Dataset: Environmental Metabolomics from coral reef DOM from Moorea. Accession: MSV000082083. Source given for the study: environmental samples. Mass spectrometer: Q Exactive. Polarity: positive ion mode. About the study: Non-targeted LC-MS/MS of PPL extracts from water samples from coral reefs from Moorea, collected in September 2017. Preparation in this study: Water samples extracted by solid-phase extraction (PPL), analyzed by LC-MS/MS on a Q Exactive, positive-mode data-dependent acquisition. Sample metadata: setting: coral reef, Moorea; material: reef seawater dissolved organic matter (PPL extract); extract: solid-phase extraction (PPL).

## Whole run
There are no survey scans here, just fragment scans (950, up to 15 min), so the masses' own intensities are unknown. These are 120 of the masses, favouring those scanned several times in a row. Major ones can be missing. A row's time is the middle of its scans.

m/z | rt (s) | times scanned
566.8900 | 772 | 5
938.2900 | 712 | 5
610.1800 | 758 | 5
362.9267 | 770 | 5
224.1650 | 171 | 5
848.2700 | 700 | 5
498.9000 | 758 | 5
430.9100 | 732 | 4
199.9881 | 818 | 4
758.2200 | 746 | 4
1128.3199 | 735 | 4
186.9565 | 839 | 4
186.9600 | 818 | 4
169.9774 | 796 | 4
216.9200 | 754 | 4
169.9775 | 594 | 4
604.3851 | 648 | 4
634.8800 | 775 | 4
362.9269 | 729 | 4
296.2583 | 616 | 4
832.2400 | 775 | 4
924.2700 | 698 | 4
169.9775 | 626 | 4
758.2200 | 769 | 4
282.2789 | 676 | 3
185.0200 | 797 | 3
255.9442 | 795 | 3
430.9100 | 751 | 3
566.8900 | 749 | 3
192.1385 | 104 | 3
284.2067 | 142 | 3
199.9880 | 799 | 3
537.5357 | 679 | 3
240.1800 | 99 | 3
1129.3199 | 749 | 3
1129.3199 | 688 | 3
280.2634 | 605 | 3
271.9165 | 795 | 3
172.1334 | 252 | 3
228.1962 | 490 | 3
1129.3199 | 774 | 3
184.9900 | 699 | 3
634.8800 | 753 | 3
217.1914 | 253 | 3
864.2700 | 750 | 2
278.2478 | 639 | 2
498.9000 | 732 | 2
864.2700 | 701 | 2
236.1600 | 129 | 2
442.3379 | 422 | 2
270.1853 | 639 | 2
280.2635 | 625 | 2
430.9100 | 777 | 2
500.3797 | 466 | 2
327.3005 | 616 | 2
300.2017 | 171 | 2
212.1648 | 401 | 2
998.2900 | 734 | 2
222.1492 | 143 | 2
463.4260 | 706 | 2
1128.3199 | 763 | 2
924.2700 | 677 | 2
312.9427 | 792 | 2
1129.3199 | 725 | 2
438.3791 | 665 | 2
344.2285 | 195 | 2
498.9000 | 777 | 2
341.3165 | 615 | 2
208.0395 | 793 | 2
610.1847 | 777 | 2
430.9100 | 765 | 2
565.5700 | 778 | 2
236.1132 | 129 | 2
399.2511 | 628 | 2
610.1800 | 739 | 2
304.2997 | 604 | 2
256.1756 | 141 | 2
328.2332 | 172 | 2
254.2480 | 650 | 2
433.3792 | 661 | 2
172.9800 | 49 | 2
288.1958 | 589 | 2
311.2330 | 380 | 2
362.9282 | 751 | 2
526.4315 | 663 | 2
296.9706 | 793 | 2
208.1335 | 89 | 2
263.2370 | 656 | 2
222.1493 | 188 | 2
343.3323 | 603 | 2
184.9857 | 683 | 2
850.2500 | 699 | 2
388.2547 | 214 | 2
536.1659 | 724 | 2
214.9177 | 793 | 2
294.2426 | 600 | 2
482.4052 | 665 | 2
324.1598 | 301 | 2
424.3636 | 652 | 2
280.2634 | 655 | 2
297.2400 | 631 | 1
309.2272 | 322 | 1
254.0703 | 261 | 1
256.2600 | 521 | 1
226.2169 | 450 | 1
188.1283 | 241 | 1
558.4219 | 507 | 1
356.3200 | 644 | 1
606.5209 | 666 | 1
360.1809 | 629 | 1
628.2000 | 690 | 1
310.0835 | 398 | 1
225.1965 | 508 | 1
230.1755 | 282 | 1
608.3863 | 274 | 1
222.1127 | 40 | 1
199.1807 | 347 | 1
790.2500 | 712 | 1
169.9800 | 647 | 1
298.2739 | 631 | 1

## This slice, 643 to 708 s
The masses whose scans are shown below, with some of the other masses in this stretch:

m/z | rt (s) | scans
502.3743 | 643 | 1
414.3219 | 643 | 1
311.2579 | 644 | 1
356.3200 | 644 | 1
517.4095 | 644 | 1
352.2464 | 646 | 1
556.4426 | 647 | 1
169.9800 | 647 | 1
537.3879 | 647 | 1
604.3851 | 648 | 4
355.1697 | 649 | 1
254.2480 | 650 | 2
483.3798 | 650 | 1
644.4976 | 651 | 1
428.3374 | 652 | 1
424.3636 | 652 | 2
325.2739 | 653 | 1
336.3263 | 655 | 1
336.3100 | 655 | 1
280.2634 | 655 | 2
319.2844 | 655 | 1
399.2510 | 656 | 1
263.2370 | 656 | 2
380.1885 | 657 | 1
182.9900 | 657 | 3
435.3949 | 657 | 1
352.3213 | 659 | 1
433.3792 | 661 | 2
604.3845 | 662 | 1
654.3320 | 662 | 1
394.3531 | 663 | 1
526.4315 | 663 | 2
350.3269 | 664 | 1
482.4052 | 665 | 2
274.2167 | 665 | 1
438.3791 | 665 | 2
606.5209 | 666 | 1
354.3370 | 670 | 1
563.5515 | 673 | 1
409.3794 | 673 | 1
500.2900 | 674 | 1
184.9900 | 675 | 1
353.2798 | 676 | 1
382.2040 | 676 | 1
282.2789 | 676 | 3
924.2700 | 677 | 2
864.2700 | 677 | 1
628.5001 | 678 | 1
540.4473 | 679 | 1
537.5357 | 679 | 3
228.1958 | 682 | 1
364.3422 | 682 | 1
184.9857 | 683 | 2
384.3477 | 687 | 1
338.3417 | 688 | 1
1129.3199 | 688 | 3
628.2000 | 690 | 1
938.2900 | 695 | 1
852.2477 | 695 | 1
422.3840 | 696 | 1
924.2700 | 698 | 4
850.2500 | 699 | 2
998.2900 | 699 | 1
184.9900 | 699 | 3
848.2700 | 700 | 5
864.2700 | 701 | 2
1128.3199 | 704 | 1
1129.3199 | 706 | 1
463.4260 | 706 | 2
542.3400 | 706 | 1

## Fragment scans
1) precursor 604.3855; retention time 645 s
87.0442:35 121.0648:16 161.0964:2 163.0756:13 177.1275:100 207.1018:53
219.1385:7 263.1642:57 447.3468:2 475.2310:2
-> [M+NH4]+ of C34H50O8, probably Cc1cc(CCC(=O)OCCOCCOCCOC(=O)CCc2cc(C)c(O)c(C(C)(C)C)c2)cc(C(C)(C)C)c1O. Class: Benzene and substituted derivatives.
Possible structures for C34H50O8 [M+NH4]+ (probability): 0.85 Cc1cc(CCC(=O)OCCOCCOCCOC(=O)CCc2cc(C)c(O)c(C(C)(C)C)c2)cc(C(C)(C)C)c1O; 0.15 not listed
Peak assignments: 263.1642 = C16H23O3+; 219.1385 = C14H19O2+; 207.1018 = C12H15O3+; 177.1275 = C12H17O+; 163.0756 = C10H11O2+; 121.0648 = C8H9O+; 87.0442 = C4H7O2+

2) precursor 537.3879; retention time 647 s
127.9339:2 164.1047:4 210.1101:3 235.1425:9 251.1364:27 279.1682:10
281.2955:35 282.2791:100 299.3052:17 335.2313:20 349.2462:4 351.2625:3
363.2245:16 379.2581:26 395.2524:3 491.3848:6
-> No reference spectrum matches. Tentative formulas, best first: C30H53N2O6+ 0.25.

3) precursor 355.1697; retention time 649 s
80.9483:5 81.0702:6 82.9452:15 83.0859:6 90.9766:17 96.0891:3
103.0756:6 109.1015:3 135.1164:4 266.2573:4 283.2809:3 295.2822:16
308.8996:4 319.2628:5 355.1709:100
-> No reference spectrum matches. No formula scored well. Low-mass fragments fit 135.1164 C10H15+, 109.1015 C8H13+, 103.0756 C5H11O2+, 83.0859 C6H11+, 81.0702 C6H9+.

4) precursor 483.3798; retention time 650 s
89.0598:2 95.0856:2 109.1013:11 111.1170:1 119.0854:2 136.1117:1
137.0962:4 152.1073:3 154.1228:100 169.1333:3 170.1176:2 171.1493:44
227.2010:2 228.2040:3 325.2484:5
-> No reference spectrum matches. Tentative formulas, best first: C27H51N2O5+ 0.87. If C27H51N2O5+: assigned product ions: 325.2484 C18H33N2O3+, 171.1493 C9H19N2O+, 154.1228 C9H16NO+, 109.1013 C8H13+.

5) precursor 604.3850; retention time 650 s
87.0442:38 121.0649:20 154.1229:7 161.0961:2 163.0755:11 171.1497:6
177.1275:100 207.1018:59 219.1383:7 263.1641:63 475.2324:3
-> [M+NH4]+ of C34H50O8, probably Cc1cc(CCC(=O)OCCOCCOCCOC(=O)CCc2cc(C)c(O)c(C(C)(C)C)c2)cc(C(C)(C)C)c1O.
Possible structures for C34H50O8 [M+NH4]+ (probability): 0.85 Cc1cc(CCC(=O)OCCOCCOCCOC(=O)CCc2cc(C)c(O)c(C(C)(C)C)c2)cc(C(C)(C)C)c1O; 0.15 not listed
Peak assignments: 263.1641 = C16H23O3+; 219.1383 = C14H19O2+; 207.1018 = C12H15O3+; 177.1275 = C12H17O+; 163.0755 = C10H11O2+; 154.1229 = C9H16NO+; 121.0649 = C8H9O+; 87.0442 = C4H7O2+

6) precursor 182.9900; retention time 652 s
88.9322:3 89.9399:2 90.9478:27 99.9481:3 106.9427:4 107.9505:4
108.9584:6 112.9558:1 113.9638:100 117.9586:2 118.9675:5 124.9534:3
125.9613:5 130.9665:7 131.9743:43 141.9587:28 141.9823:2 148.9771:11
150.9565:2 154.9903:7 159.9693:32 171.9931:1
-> Reads as inorganic or metal-containing ion.

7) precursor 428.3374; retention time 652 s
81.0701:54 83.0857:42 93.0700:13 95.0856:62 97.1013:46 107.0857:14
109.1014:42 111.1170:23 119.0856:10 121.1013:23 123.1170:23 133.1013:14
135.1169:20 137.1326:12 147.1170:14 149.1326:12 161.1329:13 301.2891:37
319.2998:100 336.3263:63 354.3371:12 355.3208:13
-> Ion formula C24H46NO5+; adduct and structure open.
Peak assignments: 355.3208 = C22H43O3+ (loss of C2H3NO2); 354.3371 = C22H44NO2+ (loss of C2H2O3); 336.3263 = C22H42NO+ (loss of C2H4O4); 319.2998 = C22H39O+; 301.2891 = C22H37+; 161.1329 = C12H17+; 149.1326 = C11H17+; 147.1170 = C11H15+; 137.1326 = C10H17+; 135.1169 = C10H15+; 133.1013 = C10H13+; 123.1170 = C9H15+; 121.1013 = C9H13+; 119.0856 = C9H11+; 111.1170 = C8H15+; 109.1014 = C8H13+; 107.0857 = C8H11+; 97.1013 = C7H13+; 95.0856 = C7H11+; 93.0700 = C7H9+; 83.0857 = C6H11+; 81.0701 = C6H9+

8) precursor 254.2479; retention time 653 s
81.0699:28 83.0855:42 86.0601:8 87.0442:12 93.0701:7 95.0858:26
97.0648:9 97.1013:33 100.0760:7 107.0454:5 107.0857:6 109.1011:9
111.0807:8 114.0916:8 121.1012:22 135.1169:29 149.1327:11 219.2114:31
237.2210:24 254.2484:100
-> Ion C16H32NO+, likely [M+H]+ of C16H31NO; structure open.
Peak assignments: 254.2484 = C16H32NO+ precursor; 237.2210 = C16H29O+ (loss of NH3); 219.2114 = C16H27+ (loss of H2O + NH3); 135.1169 = C10H15+; 121.1012 = C9H13+; 114.0916 = C6H12NO+; 111.0807 = C7H11O+; 109.1011 = C8H13+; 107.0857 = C8H11+; 100.0760 = C5H10NO+; 97.1013 = C7H13+; 97.0648 = C6H9O+; 95.0858 = C7H11+; 93.0701 = C7H9+; 86.0601 = C4H8NO+; 83.0855 = C6H11+; 81.0699 = C6H9+

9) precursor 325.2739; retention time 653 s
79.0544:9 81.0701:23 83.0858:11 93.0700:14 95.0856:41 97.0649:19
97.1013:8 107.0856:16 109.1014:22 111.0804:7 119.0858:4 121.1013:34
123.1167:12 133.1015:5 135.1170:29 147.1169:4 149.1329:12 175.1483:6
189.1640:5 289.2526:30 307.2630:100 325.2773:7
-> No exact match. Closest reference: FA 20:2 ([M+H]+ 309.2788), shifted by +15.9949 (+O). That gives C20H36O3 ([M+H]+). Most simply an extra oxygen (hydroxylated or oxidized form), position undetermined. Treat the relationship as a lead only.
Peak assignments: 325.2773 = C20H37O3+ precursor; 307.2630 = C20H35O2+ (loss of H2O); 289.2526 = C20H33O+ (loss of 2 H2O); 175.1483 = C13H19+; 149.1329 = C11H17+; 147.1169 = C11H15+; 135.1170 = C10H15+; 133.1015 = C10H13+; 123.1167 = C9H15+; 121.1013 = C9H13+; 119.0858 = C9H11+; 111.0804 = C7H11O+; 109.1014 = C8H13+; 107.0856 = C8H11+; 97.1013 = C7H13+; 97.0649 = C6H9O+; 95.0856 = C7H11+; 93.0700 = C7H9+; 83.0858 = C6H11+; 81.0701 = C6H9+; 79.0544 = C6H7+

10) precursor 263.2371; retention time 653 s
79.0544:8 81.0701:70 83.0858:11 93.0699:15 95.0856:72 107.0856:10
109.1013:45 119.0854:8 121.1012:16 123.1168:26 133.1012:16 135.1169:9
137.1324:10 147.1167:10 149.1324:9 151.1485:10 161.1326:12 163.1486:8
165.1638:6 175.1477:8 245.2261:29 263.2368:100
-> Ion formula C18H31O+; adduct and structure open.
Peak assignments: 263.2368 = C18H31O+ precursor; 245.2261 = C18H29+ (loss of H2O); 175.1477 = C13H19+ (loss of C5H12O); 165.1638 = C12H21+ (loss of C6H10O); 163.1486 = C12H19+; 161.1326 = C12H17+; 151.1485 = C11H19+; 149.1324 = C11H17+; 147.1167 = C11H15+; 137.1324 = C10H17+; 135.1169 = C10H15+; 133.1012 = C10H13+; 123.1168 = C9H15+; 121.1012 = C9H13+; 119.0854 = C9H11+; 109.1013 = C8H13+; 107.0856 = C8H11+; 95.0856 = C7H11+; 93.0699 = C7H9+; 83.0858 = C6H11+; 81.0701 = C6H9+; 79.0544 = C6H7+

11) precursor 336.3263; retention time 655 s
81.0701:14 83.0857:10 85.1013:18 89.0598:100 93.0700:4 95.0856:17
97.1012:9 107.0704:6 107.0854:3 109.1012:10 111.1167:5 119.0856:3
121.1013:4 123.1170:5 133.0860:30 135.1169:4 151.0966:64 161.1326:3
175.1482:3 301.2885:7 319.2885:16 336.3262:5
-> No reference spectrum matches. No formula scored well. Low-mass fragments fit 109.1012 C8H13+, 107.0704 C4H11O3+, 97.1012 C7H13+, 95.0856 C7H11+, 89.0598 C4H9O2+, 85.1013 C6H13+, 83.0857 C6H11+, 81.0701 C6H9+. Possible markers: 89.0598 (polyethylene glycol unit).

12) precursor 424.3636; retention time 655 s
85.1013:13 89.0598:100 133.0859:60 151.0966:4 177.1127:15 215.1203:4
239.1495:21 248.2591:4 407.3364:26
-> Likely Laureth-5, CCCCCCCCCCCCOCCOCCOCCOCCOCCO or a close isomer (C22H46O6, [M+NH4]+). Class: Organooxygen compounds.
Peak assignments: 407.3364 = C22H47O6+ (loss of NH3); 239.1495 = C10H23O6+; 85.1013 = C6H13+

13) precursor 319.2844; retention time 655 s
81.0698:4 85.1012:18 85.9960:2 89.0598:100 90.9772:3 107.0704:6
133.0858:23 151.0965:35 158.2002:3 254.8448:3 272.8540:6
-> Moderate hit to Triethylene Glycol Monododecyl Ether, CCCCCCCCCCCCOCCOCCOCCO; C18H38O4 as [M+H]+. The formula is firmer than the structure. Chain, branch and double-bond positions are not determined.
Peak assignments: 151.0965 = C6H15O4+; 107.0704 = C4H11O3+; 85.1012 = C6H13+

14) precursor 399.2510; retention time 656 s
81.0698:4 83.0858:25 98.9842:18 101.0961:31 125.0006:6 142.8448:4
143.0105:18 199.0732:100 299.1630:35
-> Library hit: Tri(butoxyethyl)phosphate; C18H39O7P; [M+H]+; CCCCOCCOP(=O)(OCCOCCCC)OCCOCCCC.
Peak assignments: 299.1630 = C12H28O6P+; 199.0732 = C6H16O5P+; 143.0105 = C2H8O5P+; 125.0006 = C2H6O4P+; 101.0961 = C6H13O+; 98.9842 = H4O4P+; 83.0858 = C6H11+

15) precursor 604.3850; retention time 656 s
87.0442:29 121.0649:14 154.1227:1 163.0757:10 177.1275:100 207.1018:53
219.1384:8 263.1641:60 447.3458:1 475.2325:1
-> [M+NH4]+ of C34H50O8, probably Cc1cc(CCC(=O)OCCOCCOCCOC(=O)CCc2cc(C)c(O)c(C(C)(C)C)c2)cc(C(C)(C)C)c1O.
Possible structures for C34H50O8 [M+NH4]+ (probability): 0.85 Cc1cc(CCC(=O)OCCOCCOCCOC(=O)CCc2cc(C)c(O)c(C(C)(C)C)c2)cc(C(C)(C)C)c1O; 0.15 not listed
Peak assignments: 263.1641 = C16H23O3+; 219.1384 = C14H19O2+; 207.1018 = C12H15O3+; 177.1275 = C12H17O+; 163.0757 = C10H11O2+; 121.0649 = C8H9O+; 87.0442 = C4H7O2+

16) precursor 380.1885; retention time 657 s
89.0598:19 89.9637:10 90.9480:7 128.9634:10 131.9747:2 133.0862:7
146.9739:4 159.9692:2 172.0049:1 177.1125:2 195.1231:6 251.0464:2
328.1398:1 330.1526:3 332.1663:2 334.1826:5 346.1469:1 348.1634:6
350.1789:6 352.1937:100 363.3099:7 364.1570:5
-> Probably not a sample metabolite as such: iron adduct ion, FeC16H37N2O2Cl+.

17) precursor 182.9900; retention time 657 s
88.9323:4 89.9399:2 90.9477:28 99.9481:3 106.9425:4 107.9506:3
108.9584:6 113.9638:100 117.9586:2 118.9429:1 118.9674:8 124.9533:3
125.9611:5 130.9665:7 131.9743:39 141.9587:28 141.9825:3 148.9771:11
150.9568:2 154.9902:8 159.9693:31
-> Reads as inorganic or metal-containing ion.

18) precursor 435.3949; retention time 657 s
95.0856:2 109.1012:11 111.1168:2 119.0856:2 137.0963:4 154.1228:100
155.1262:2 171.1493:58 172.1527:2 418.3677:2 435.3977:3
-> Ion formula C27H51N2O2+; adduct and structure open.
Peak assignments: 435.3977 = C27H51N2O2+ precursor; 171.1493 = C9H19N2O+; 154.1228 = C9H16NO+; 137.0963 = C9H13O+; 109.1012 = C8H13+

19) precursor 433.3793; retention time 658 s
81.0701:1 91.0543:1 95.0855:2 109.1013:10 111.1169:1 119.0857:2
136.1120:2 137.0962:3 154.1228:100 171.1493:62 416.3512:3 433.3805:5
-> Ion formula C27H49N2O2+; adduct and structure open.
Peak assignments: 433.3805 = C27H49N2O2+ precursor; 171.1493 = C9H19N2O+; 154.1228 = C9H16NO+; 109.1013 = C8H13+

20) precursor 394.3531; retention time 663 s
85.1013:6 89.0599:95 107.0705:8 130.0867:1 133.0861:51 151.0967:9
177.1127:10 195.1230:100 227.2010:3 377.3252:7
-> Ion C21H48NO5+, likely [M+NH4]+ of C21H44O5; structure open.
Possible structures for C21H44O5 [M+NH4]+ (probability): 0.13 2-[2-[2-(2-tridecoxyethoxy)ethoxy]ethoxy]ethanol, CCCCCCCCCCCCCOCCOCCOCCOCCO; 0.06 2-[2-[2-(2-tridecan-7-yloxyethoxy)ethoxy]ethoxy]ethanol, CCCCCCC(CCCCCC)OCCOCCOCCOCCO; 0.04 CCCCCCCCCCCC(C)OCCOCCOCCOCCO (in silico); 0.77 not listed
Peak assignments: 377.3252 = C21H45O5+ (loss of NH3); 195.1230 = C8H19O5+; 151.0967 = C6H15O4+; 107.0705 = C4H11O3+; 85.1013 = C6H13+

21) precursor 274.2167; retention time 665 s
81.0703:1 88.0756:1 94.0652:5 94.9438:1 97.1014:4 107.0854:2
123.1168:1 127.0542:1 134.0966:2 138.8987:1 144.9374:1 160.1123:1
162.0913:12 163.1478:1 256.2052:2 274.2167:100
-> Ion formula C18H28NO+; adduct and structure open.
Peak assignments: 274.2167 = C18H28NO+ precursor; 256.2052 = C18H26N+ (loss of H2O); 163.1478 = C12H19+; 162.0913 = C10H12NO+; 160.1123 = C11H14N+; 134.0966 = C9H12N+; 127.0542 = C10H7+; 123.1168 = C9H15+; 107.0854 = C8H11+; 97.1014 = C7H13+; 94.0652 = C6H8N+; 88.0756 = C4H10NO+; 81.0703 = C6H9+

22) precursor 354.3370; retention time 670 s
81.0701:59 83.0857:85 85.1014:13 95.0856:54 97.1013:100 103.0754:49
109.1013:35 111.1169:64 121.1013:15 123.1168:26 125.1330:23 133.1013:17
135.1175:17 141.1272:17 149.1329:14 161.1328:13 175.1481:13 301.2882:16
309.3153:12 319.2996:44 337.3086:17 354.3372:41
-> Ion formula C22H44NO2+; adduct and structure open.
Peak assignments: 354.3372 = C22H44NO2+ precursor; 337.3086 = C22H41O2+ (loss of NH3); 319.2996 = C22H39O+ (loss of H2O + NH3); 309.3153 = C21H41O+ (loss of CH3NO); 301.2882 = C22H37+ (loss of 2 H2O + NH3); 175.1481 = C13H19+; 161.1328 = C12H17+; 149.1329 = C11H17+; 141.1272 = C9H17O+; 135.1175 = C10H15+; 133.1013 = C10H13+; 125.1330 = C9H17+; 123.1168 = C9H15+; 121.1013 = C9H13+; 111.1169 = C8H15+; 109.1013 = C8H13+; 103.0754 = C5H11O2+; 97.1013 = C7H13+; 95.0856 = C7H11+; 85.1014 = C6H13+; 83.0857 = C6H11+; 81.0701 = C6H9+

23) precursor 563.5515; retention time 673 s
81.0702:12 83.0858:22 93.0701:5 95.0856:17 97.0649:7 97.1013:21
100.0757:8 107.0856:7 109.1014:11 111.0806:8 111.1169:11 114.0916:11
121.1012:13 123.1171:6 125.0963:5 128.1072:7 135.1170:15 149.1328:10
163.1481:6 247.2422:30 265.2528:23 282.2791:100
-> Ion formula C36H71N2O2+; adduct and structure open.
Peak assignments: 282.2791 = C18H36NO+; 265.2528 = C18H33O+; 247.2422 = C18H31+; 163.1481 = C12H19+; 149.1328 = C11H17+; 135.1170 = C10H15+; 128.1072 = C7H14NO+; 125.0963 = C8H13O+; 123.1171 = C9H15+; 121.1012 = C9H13+; 114.0916 = C6H12NO+; 111.1169 = C8H15+; 111.0806 = C7H11O+; 109.1014 = C8H13+; 107.0856 = C8H11+; 100.0757 = C5H10NO+; 97.1013 = C7H13+; 97.0649 = C6H9O+; 95.0856 = C7H11+; 93.0701 = C7H9+; 83.0858 = C6H11+; 81.0702 = C6H9+

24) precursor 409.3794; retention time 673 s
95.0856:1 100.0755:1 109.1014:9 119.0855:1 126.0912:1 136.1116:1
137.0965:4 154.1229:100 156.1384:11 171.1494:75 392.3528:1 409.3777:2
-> Ion formula C25H49N2O2+; adduct and structure open.
Peak assignments: 409.3777 = C25H49N2O2+ precursor; 171.1494 = C9H19N2O+; 156.1384 = C9H18NO+; 154.1229 = C9H16NO+; 109.1014 = C8H13+

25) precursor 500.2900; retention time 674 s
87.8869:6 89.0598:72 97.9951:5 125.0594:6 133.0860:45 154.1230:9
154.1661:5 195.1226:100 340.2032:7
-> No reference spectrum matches. No formula scored well. Low-mass fragments fit 154.1230 C9H16NO+, 133.0860 C6H13O3+, 89.0598 C4H9O2+. Possible markers: 133.0860 (polyethylene glycol unit), 89.0598 (polyethylene glycol unit).

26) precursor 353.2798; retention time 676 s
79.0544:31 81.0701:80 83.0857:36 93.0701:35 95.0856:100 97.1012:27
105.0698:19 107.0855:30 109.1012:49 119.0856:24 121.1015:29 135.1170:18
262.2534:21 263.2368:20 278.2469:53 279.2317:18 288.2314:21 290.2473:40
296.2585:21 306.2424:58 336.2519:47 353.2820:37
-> Ion formula C20H37N2O3+; adduct and structure open.
Peak assignments: 353.2820 = C20H37N2O3+ precursor; 336.2519 = C20H34NO3+ (loss of NH3); 306.2424 = C19H32NO2+ (loss of CH5NO); 296.2585 = C18H34NO2+ (loss of C2H3NO); 290.2473 = C19H32NO+ (loss of CH5NO2); 288.2314 = C19H30NO+; 279.2317 = C18H31O2+ (loss of C2H6N2O); 278.2469 = C18H32NO+ (loss of C2H5NO2); 263.2368 = C18H31O+ (loss of C2H6N2O2); 262.2534 = C18H32N+ (loss of C2H5NO3); 135.1170 = C10H15+; 121.1015 = C9H13+; 119.0856 = C9H11+; 109.1012 = C8H13+; 107.0855 = C8H11+; 105.0698 = C8H9+; 97.1012 = C7H13+; 95.0856 = C7H11+; 93.0701 = C7H9+; 83.0857 = C6H11+; 81.0701 = C6H9+; 79.0544 = C6H7+

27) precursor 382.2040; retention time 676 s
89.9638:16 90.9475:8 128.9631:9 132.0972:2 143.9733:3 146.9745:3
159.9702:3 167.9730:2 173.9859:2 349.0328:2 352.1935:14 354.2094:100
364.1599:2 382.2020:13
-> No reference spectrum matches. Tentative formulas, best first: C20H32NO4S+ 0.41. Precursor loses CO to 354.2094, CH2O to 352.1935.

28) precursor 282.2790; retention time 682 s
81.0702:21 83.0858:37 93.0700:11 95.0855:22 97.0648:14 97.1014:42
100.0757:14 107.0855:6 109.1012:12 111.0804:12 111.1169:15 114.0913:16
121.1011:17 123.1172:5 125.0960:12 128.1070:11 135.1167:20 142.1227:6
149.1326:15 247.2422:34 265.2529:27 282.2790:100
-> [M+H]+ of FA 18:1 amide, C18H35NO; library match, given at the level the spectrum supports.
Peak assignments: 282.2790 = C18H36NO+ precursor; 265.2529 = C18H33O+ (loss of NH3); 247.2422 = C18H31+ (loss of H2O + NH3); 149.1326 = C11H17+; 142.1227 = C8H16NO+; 135.1167 = C10H15+; 128.1070 = C7H14NO+; 125.0960 = C8H13O+; 123.1172 = C9H15+; 121.1011 = C9H13+; 114.0913 = C6H12NO+; 111.1169 = C8H15+; 111.0804 = C7H11O+; 109.1012 = C8H13+; 107.0855 = C8H11+; 100.0757 = C5H10NO+; 97.1014 = C7H13+; 97.0648 = C6H9O+; 95.0855 = C7H11+; 93.0700 = C7H9+; 83.0858 = C6H11+; 81.0702 = C6H9+

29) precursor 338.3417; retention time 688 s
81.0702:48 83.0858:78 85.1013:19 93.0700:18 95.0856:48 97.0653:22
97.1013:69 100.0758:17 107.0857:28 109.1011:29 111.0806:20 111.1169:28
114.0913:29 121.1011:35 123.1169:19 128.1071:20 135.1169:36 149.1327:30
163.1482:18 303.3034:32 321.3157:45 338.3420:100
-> Ion formula C22H44NO+; adduct and structure open. Class: Fatty Acyls.
Peak assignments: 338.3420 = C22H44NO+ precursor; 321.3157 = C22H41O+ (loss of NH3); 303.3034 = C22H39+ (loss of H2O + NH3); 163.1482 = C12H19+; 149.1327 = C11H17+; 135.1169 = C10H15+; 128.1071 = C7H14NO+; 123.1169 = C9H15+; 121.1011 = C9H13+; 114.0913 = C6H12NO+; 111.1169 = C8H15+; 111.0806 = C7H11O+; 109.1011 = C8H13+; 107.0857 = C8H11+; 100.0758 = C5H10NO+; 97.1013 = C7H13+; 97.0653 = C6H9O+; 95.0856 = C7H11+; 93.0700 = C7H9+; 85.1013 = C6H13+; 83.0858 = C6H11+; 81.0702 = C6H9+

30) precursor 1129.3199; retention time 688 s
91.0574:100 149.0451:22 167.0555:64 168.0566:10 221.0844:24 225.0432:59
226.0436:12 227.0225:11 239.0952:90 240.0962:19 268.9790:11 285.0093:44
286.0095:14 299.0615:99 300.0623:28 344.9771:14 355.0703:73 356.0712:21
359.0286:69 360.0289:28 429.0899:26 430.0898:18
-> Reads as siloxane background ion.

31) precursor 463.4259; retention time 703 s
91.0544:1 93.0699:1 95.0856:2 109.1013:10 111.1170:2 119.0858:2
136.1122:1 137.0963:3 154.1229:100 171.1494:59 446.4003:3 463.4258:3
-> Ion formula C29H55N2O2+; adduct and structure open.
Peak assignments: 463.4258 = C29H55N2O2+ precursor; 171.1494 = C9H19N2O+; 154.1229 = C9H16NO+; 109.1013 = C8H13+

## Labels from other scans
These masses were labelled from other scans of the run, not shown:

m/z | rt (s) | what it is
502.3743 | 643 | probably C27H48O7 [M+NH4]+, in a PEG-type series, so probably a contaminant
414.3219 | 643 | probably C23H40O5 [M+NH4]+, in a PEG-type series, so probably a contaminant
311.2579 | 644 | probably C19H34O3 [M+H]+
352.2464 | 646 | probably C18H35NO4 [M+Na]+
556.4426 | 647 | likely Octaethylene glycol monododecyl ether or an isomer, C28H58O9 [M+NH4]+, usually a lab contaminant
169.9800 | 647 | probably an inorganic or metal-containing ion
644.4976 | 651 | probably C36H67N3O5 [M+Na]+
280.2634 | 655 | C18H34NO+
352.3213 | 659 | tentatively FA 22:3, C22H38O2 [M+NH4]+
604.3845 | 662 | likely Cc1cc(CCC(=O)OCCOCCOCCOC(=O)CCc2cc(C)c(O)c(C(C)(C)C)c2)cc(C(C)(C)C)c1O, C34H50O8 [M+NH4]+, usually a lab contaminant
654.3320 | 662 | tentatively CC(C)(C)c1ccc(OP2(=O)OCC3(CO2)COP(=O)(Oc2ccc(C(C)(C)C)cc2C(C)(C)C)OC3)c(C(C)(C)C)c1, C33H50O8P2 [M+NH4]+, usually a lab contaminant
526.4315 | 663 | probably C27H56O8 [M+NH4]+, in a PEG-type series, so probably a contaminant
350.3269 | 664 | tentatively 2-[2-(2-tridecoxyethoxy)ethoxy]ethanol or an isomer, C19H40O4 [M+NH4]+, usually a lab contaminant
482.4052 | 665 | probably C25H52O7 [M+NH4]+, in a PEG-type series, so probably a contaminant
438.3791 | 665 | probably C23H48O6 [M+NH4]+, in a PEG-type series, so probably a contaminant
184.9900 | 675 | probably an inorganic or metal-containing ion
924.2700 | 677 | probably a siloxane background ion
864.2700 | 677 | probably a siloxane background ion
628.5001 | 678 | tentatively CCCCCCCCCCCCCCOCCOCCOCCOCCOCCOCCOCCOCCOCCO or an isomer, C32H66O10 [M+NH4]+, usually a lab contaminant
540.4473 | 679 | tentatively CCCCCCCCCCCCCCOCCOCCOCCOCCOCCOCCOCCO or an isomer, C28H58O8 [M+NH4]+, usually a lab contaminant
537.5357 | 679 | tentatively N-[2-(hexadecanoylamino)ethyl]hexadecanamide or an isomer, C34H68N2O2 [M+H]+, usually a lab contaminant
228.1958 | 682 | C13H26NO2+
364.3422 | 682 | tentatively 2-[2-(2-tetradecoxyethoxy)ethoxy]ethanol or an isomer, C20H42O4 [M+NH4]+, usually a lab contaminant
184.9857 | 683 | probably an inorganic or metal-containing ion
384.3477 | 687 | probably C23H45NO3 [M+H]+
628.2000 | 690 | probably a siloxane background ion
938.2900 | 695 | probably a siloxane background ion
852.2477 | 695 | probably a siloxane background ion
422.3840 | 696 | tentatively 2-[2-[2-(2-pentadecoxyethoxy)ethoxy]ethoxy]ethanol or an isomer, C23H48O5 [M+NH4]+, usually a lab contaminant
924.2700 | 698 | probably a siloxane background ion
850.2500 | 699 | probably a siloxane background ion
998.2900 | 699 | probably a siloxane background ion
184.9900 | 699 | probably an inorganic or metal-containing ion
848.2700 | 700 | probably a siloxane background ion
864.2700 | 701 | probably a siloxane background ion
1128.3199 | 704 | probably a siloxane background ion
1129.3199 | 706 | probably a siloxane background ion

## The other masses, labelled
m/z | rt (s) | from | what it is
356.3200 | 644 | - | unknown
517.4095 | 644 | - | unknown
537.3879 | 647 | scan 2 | unknown
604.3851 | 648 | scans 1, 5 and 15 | likely Cc1cc(CCC(=O)OCCOCCOCCOC(=O)CCc2cc(C)c(O)c(C(C)(C)C)c2)cc(C(C)(C)C)c1O, C34H50O8 [M+NH4]+, usually a lab contaminant
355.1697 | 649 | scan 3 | unknown
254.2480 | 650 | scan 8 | probably C16H31NO [M+H]+
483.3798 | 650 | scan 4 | unknown
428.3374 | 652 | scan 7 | C24H46NO5+
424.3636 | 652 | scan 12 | likely Laureth-5 or an isomer, C22H46O6 [M+NH4]+, usually a lab contaminant
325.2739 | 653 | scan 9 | probably C20H36O3 [M+H]+
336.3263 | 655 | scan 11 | unknown
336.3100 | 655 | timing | probably [M+NH4]+ of the molecule that gives 319.2844 (tentatively Triethylene Glycol Monododecyl Ether or an isomer), usually a lab contaminant
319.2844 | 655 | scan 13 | tentatively Triethylene Glycol Monododecyl Ether or an isomer, C18H38O4 [M+H]+, usually a lab contaminant
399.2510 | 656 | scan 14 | putatively Tri(butoxyethyl)phosphate, C18H39O7P [M+H]+, usually a lab contaminant
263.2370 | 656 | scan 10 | C18H31O+
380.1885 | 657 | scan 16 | probably an iron adduct ion
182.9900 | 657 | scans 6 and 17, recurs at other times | probably an inorganic or metal-containing ion (perhaps background, or a peak's tail)
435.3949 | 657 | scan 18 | C27H51N2O2+
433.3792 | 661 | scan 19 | C27H49N2O2+
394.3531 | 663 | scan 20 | probably C21H44O5 [M+NH4]+, in a PEG-type series, so probably a contaminant
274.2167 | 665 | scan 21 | C18H28NO+
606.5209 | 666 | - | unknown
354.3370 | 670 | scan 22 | C22H44NO2+
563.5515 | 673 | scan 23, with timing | probably [2M+H]+ of the molecule that gives 282.2789 (putatively FA 18:1 amide), usually a lab contaminant
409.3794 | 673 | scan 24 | C25H49N2O2+
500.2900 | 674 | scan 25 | unknown
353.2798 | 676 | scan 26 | C20H37N2O3+
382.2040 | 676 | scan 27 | unknown
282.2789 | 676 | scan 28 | putatively FA 18:1 amide, C18H35NO [M+H]+, usually a lab contaminant
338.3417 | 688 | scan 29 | C22H44NO+
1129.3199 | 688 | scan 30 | probably a siloxane background ion
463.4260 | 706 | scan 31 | C29H55N2O2+
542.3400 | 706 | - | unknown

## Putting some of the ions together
- At 655 s, 2 masses probably come from one molecule, tentatively Triethylene Glycol Monododecyl Ether or an isomer (C18H38O4), usually a lab contaminant: 319.2844 [M+H]+ and 336.3100 [M+NH4]+.
- At 676 s, 2 masses probably come from one molecule, putatively FA 18:1 amide (C18H35NO), usually a lab contaminant: 282.2789 [M+H]+ and 563.5515 [2M+H]+.